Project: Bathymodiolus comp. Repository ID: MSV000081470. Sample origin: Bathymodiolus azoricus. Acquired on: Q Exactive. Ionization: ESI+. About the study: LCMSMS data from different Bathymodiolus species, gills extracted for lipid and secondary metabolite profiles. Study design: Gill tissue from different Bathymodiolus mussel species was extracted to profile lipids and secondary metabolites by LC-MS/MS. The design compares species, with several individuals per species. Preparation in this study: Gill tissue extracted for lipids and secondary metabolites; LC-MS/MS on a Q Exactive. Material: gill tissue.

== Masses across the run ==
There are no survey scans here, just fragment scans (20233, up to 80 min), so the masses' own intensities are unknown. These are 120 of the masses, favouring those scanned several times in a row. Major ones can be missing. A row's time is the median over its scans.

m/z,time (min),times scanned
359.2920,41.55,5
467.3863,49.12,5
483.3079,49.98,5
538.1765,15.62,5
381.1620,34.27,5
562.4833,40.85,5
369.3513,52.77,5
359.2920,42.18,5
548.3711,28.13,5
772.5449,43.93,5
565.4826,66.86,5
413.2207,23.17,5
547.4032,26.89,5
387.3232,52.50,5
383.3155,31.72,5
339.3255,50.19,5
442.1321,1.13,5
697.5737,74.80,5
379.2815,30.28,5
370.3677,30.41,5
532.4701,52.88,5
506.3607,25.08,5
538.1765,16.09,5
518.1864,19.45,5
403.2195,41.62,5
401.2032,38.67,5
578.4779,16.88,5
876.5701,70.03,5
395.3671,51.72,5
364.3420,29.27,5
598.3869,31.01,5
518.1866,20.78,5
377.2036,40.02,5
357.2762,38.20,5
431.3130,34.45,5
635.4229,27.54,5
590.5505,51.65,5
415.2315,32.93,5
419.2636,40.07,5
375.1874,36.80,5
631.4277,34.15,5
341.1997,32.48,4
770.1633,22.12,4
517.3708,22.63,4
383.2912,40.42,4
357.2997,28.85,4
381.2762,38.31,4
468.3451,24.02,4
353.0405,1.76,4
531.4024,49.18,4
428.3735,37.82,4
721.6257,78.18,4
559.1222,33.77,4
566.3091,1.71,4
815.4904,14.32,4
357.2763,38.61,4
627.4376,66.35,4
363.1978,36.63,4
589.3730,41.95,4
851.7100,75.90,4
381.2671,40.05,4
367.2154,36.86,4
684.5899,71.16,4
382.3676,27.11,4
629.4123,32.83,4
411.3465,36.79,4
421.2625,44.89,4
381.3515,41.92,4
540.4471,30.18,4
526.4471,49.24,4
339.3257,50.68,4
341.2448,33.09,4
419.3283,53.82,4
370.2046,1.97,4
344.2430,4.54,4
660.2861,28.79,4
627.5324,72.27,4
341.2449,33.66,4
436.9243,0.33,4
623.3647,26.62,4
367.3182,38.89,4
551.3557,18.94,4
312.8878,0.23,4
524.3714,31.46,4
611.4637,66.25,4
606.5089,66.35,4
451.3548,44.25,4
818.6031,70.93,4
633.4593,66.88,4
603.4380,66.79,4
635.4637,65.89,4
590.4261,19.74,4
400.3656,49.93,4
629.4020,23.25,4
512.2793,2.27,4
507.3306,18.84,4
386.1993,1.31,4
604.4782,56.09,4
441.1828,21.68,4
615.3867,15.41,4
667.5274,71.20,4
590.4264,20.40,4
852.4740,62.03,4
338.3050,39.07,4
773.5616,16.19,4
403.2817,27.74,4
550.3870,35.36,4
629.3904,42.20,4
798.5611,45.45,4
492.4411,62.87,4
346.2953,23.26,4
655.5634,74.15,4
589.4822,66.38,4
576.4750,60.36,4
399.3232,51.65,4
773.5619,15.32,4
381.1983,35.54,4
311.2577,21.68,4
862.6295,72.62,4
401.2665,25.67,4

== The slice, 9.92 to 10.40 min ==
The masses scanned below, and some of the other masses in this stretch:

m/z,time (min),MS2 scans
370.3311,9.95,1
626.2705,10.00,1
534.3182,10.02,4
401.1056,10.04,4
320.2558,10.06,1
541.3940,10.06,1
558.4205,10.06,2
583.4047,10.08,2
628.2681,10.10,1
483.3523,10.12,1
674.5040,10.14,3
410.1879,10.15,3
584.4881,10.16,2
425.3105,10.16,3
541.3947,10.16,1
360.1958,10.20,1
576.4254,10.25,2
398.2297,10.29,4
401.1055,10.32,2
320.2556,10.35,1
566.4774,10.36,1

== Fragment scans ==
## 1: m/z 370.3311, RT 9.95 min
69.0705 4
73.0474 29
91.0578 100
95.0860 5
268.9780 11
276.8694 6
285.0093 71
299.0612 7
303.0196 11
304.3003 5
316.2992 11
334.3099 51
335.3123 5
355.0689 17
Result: Best ion formula, uncertain: C22H44NO3+. Some main peaks are unassigned, so the spectrum may be mixed.

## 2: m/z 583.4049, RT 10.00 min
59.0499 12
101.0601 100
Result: Fragments with one fitting formula: 101.0601 C5H9O2+, 59.0499 C3H7O+.

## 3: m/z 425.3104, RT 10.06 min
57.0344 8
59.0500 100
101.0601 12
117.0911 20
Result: PPG (7), C21H44O8, [M+H]+, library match (level 2). SMILES C(OC(C)COC(C)COC(C)COC(C)CO)C(C)OCC(C)OCC(C)O.
Assigned peaks:
117.0911 = C6H13O2+
59.0500 = C3H7O+
57.0344 = C3H5O+

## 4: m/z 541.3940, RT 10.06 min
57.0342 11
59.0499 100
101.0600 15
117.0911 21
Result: Level 2: PPG (9) | C27H56O10 | [M+H]+ | CC(O)COC(C)COC(C)COC(C)COC(C)COC(C)COC(C)COC(C)COC(C)CO.
Assigned peaks:
117.0911 = C6H13O2+
59.0499 = C3H7O+
57.0342 = C3H5O+

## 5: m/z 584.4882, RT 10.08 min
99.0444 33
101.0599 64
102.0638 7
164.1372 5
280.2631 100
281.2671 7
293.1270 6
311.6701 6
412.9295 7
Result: Fragments with one fitting formula: 101.0599 C5H9O2+, 99.0444 C5H7O2+.

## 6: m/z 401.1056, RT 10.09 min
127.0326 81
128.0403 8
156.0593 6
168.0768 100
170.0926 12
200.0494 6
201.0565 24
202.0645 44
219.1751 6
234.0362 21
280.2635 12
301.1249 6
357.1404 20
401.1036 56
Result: Likely formula C14H20N6O4S2 ([M+H]+, ion C14H21N6O4S2+).
Assigned peaks:
401.1036 = C14H21N6O4S2+ precursor
301.1249 = C14H17N6S+
202.0645 = C7H12N3O2S+
200.0494 = C7H10N3O2S+
170.0926 = C7H12N3O2+
168.0768 = C7H10N3O2+
156.0593 = C6H10N3S+
127.0326 = C5H7N2S+
Candidates for C14H20N6O4S2 [M+H]+, with the chance of each:
ovothiol A disulfide, Cn1cnc(SSc2ncn(C)c2CC(N)C(=O)O)c1CC(N)C(=O)O 0.44
Cn1cnc(CC(N)C(=O)O)c1SSc1c(CC(N)C(=O)O)ncn1C 0.14
not listed 0.42

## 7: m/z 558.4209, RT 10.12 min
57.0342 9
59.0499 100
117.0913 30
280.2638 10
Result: [M+NH4]+ of C27H56O10: PPG (9), CC(O)COC(C)COC(C)COC(C)COC(C)COC(C)COC(C)COC(C)COC(C)CO, or an isomer much like it. Likely class: Organooxygen compounds.
Assigned peaks:
280.2638 = C18H34NO+
117.0913 = C6H13O2+
59.0499 = C3H7O+
57.0342 = C3H5O+
Candidates for C27H56O10 [M+NH4]+, with the chance of each:
PPG (9), CC(O)COC(C)COC(C)COC(C)COC(C)COC(C)COC(C)COC(C)COC(C)CO 0.49
not listed 0.51

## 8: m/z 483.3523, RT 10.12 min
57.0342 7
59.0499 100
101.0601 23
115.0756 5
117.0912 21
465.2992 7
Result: C24H50O9, seen as [M+H]+. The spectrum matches PPG (8), O(CC(C)OCC(C)OCC(C)OCC(C)OCC(C)OCC(C)O)C(C)COC(C)CO (MSI level 2). No standard was run, so an isomer is possible. Compound class: Organic oxygen compounds / Organooxygen compounds.
Assigned peaks:
117.0912 = C6H13O2+
115.0756 = C6H11O2+
59.0499 = C3H7O+
57.0342 = C3H5O+

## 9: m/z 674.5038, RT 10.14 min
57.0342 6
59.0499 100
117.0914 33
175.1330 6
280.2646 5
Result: [M+NH4]+ of C33H68O12: PPG (11), CC(O)COC(C)COC(C)COC(C)COC(C)COC(C)COC(C)COC(C)COC(C)COC(C)COC(C)CO. Likely class: Organooxygen compounds.
Assigned peaks:
280.2646 = C18H34NO+
175.1330 = C9H19O3+
117.0914 = C6H13O2+
59.0499 = C3H7O+
57.0342 = C3H5O+
Candidates for C33H68O12 [M+NH4]+, with the chance of each:
PPG (11), CC(O)COC(C)COC(C)COC(C)COC(C)COC(C)COC(C)COC(C)COC(C)COC(C)COC(C)CO 0.93
not listed 0.07

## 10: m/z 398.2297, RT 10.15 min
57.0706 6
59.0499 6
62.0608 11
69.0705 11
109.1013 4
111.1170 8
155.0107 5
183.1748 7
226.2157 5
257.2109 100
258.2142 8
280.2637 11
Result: Lipid: LPE 12:0 (C17H36NO7P, [M+H]+). The spectrum gives chain length, not branching or attachment site.
Assigned peaks:
257.2109 = C15H29O3+
183.1748 = C12H23O+
155.0107 = C3H8O5P+
111.1170 = C8H15+
109.1013 = C8H13+
69.0705 = C5H9+
62.0608 = C2H8NO+
59.0499 = C3H7O+
57.0706 = C4H9+

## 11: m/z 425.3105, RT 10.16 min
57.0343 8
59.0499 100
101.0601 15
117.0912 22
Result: Putatively PPG (7) (C21H44O8, [M+H]+): CC(O)COC(C)COC(C)COC(C)COC(C)COC(C)COC(C)CO Regioisomers cannot be ruled out by MS2. Belongs to Organic oxygen compounds / Organooxygen compounds.
Assigned peaks:
117.0912 = C6H13O2+
59.0499 = C3H7O+
57.0343 = C3H5O+

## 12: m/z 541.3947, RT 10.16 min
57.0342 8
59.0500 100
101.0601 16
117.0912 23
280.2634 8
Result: [M+H]+, C27H56O10, CC(O)COC(C)COC(C)COC(C)COC(C)COC(C)COC(C)COC(C)COC(C)CO, PPG (9) [level 2]. (Organic oxygen compounds > Organooxygen compounds).
Assigned peaks:
117.0912 = C6H13O2+
59.0500 = C3H7O+
57.0342 = C3H5O+

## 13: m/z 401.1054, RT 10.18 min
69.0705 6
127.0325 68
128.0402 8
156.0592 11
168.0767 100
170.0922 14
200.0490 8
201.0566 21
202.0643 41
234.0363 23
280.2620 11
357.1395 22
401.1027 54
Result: Likely formula C14H20N6O4S2 ([M+H]+, ion C14H21N6O4S2+). Likely class: Carboxylic acids and derivatives.
Assigned peaks:
401.1027 = C14H21N6O4S2+ precursor
234.0363 = C7H12N3O2S2+
202.0643 = C7H12N3O2S+
200.0490 = C7H10N3O2S+
170.0922 = C7H12N3O2+
168.0767 = C7H10N3O2+
156.0592 = C6H10N3S+
127.0325 = C5H7N2S+
69.0705 = C5H9+
Candidates for C14H20N6O4S2 [M+H]+, with the chance of each:
ovothiol A disulfide, Cn1cnc(SSc2ncn(C)c2CC(N)C(=O)O)c1CC(N)C(=O)O 0.44
Cn1cnc(CC(N)C(=O)O)c1SSc1c(CC(N)C(=O)O)ncn1C 0.14
not listed 0.42

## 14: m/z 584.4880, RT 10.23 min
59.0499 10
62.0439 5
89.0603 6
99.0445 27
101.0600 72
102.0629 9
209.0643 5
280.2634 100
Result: Precursor ion composition C34H66NO6+; no structure assigned.
Assigned peaks:
280.2634 = C18H34NO+
101.0600 = C5H9O2+
99.0445 = C5H7O2+
59.0499 = C3H7O+

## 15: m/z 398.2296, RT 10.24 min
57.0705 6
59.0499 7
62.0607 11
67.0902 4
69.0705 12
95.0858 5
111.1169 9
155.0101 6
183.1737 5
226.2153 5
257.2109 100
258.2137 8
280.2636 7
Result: [M+H]+ of LPE 12:0, C17H36NO7P (rule-based lipid annotation).
Assigned peaks:
257.2109 = C15H29O3+
155.0101 = C3H8O5P+
111.1169 = C8H15+
95.0858 = C7H11+
69.0705 = C5H9+
62.0607 = C2H8NO+
59.0499 = C3H7O+
57.0705 = C4H9+

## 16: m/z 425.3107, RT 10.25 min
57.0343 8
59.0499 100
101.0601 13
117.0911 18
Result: C21H44O8, seen as [M+H]+. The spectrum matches PPG (7), CC(O)COC(C)COC(C)COC(C)COC(C)COC(C)COC(C)CO (MSI level 2). Regioisomers cannot be ruled out by MS2.
Assigned peaks:
117.0911 = C6H13O2+
59.0499 = C3H7O+
57.0343 = C3H5O+

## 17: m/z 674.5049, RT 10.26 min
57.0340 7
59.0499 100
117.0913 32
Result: [M+NH4]+ of C33H68O12: PPG (11), CC(O)COC(C)COC(C)COC(C)COC(C)COC(C)COC(C)COC(C)COC(C)COC(C)COC(C)CO. Likely class: Organooxygen compounds.
Assigned peaks:
117.0913 = C6H13O2+
59.0499 = C3H7O+
57.0340 = C3H5O+
Candidates for C33H68O12 [M+NH4]+, with the chance of each:
PPG (11), CC(O)COC(C)COC(C)COC(C)COC(C)COC(C)COC(C)COC(C)COC(C)COC(C)COC(C)CO 0.92
not listed 0.08

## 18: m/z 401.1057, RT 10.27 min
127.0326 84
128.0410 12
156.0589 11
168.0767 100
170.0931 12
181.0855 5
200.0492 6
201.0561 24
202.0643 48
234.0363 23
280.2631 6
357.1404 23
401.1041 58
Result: Likely formula C14H20N6O4S2 ([M+H]+, ion C14H21N6O4S2+). Likely class: Carboxylic acids and derivatives.
Assigned peaks:
401.1041 = C14H21N6O4S2+ precursor
202.0643 = C7H12N3O2S+
200.0492 = C7H10N3O2S+
170.0931 = C7H12N3O2+
168.0767 = C7H10N3O2+
156.0589 = C6H10N3S+
127.0326 = C5H7N2S+
Candidates for C14H20N6O4S2 [M+H]+, with the chance of each:
ovothiol A disulfide, Cn1cnc(SSc2ncn(C)c2CC(N)C(=O)O)c1CC(N)C(=O)O 0.44
Cn1cnc(CC(N)C(=O)O)c1SSc1c(CC(N)C(=O)O)ncn1C 0.14
not listed 0.42

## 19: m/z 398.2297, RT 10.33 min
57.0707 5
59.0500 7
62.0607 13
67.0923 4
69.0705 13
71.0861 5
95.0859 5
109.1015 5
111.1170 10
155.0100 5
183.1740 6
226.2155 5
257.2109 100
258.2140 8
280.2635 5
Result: [M+H]+ of LPE 12:0, C17H36NO7P (rule-based lipid annotation). Branching and the place of the chain on the backbone are not determined.
Assigned peaks:
257.2109 = C15H29O3+
183.1740 = C12H23O+
155.0100 = C3H8O5P+
111.1170 = C8H15+
109.1015 = C8H13+
95.0859 = C7H11+
71.0861 = C5H11+
69.0705 = C5H9+
62.0607 = C2H8NO+
59.0500 = C3H7O+
57.0707 = C4H9+

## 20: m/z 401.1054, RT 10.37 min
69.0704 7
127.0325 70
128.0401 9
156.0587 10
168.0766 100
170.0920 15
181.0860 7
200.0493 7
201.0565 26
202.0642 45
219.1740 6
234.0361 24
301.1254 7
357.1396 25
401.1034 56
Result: Likely formula C14H20N6O4S2 ([M+H]+, ion C14H21N6O4S2+). Likely class: Carboxylic acids and derivatives.
Assigned peaks:
401.1034 = C14H21N6O4S2+ precursor
202.0642 = C7H12N3O2S+
200.0493 = C7H10N3O2S+
181.0860 = C10H13O3+
168.0766 = C7H10N3O2+
156.0587 = C6H10N3S+
127.0325 = C5H7N2S+
69.0704 = C5H9+
Candidates for C14H20N6O4S2 [M+H]+, with the chance of each:
ovothiol A disulfide, Cn1cnc(SSc2ncn(C)c2CC(N)C(=O)O)c1CC(N)C(=O)O 0.44
Cn1cnc(CC(N)C(=O)O)c1SSc1c(CC(N)C(=O)O)ncn1C 0.14
not listed 0.42

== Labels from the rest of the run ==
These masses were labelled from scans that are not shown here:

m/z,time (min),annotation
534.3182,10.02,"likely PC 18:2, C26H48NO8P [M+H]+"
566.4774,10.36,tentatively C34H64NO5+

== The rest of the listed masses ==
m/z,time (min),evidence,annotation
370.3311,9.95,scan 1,tentatively C22H44NO3+ (the spectrum may be mixed)
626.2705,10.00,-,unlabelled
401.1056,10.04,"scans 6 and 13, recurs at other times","probably C14H20N6O4S2 [M+H]+ (perhaps background, or a peak's tail)"
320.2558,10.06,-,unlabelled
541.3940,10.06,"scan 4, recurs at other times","putatively PPG (9), C27H56O10 [M+H]+, usually a lab contaminant (perhaps background, or a peak's tail)"
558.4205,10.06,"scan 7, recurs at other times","PPG (9) or an isomer, C27H56O10 [M+NH4]+, usually a lab contaminant (perhaps background, or a peak's tail)"
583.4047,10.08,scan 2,unlabelled
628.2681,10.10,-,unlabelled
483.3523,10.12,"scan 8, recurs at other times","putatively PPG (8), C24H50O9 [M+H]+, usually a lab contaminant (perhaps background, or a peak's tail)"
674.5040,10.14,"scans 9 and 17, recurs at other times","PPG (11), C33H68O12 [M+NH4]+, usually a lab contaminant (perhaps background, or a peak's tail)"
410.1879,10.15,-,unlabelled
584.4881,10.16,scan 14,C34H66NO6+
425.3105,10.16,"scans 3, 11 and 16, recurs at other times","putatively PPG (7), C21H44O8 [M+H]+, usually a lab contaminant (perhaps background, or a peak's tail)"
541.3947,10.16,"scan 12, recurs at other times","putatively PPG (9), C27H56O10 [M+H]+, usually a lab contaminant (perhaps background, or a peak's tail)"
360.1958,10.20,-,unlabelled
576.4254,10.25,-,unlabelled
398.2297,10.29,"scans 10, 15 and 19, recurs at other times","LPE 12:0, C17H36NO7P [M+H]+ (perhaps background, or a peak's tail)"
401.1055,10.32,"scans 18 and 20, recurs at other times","probably C14H20N6O4S2 [M+H]+ (perhaps background, or a peak's tail)"
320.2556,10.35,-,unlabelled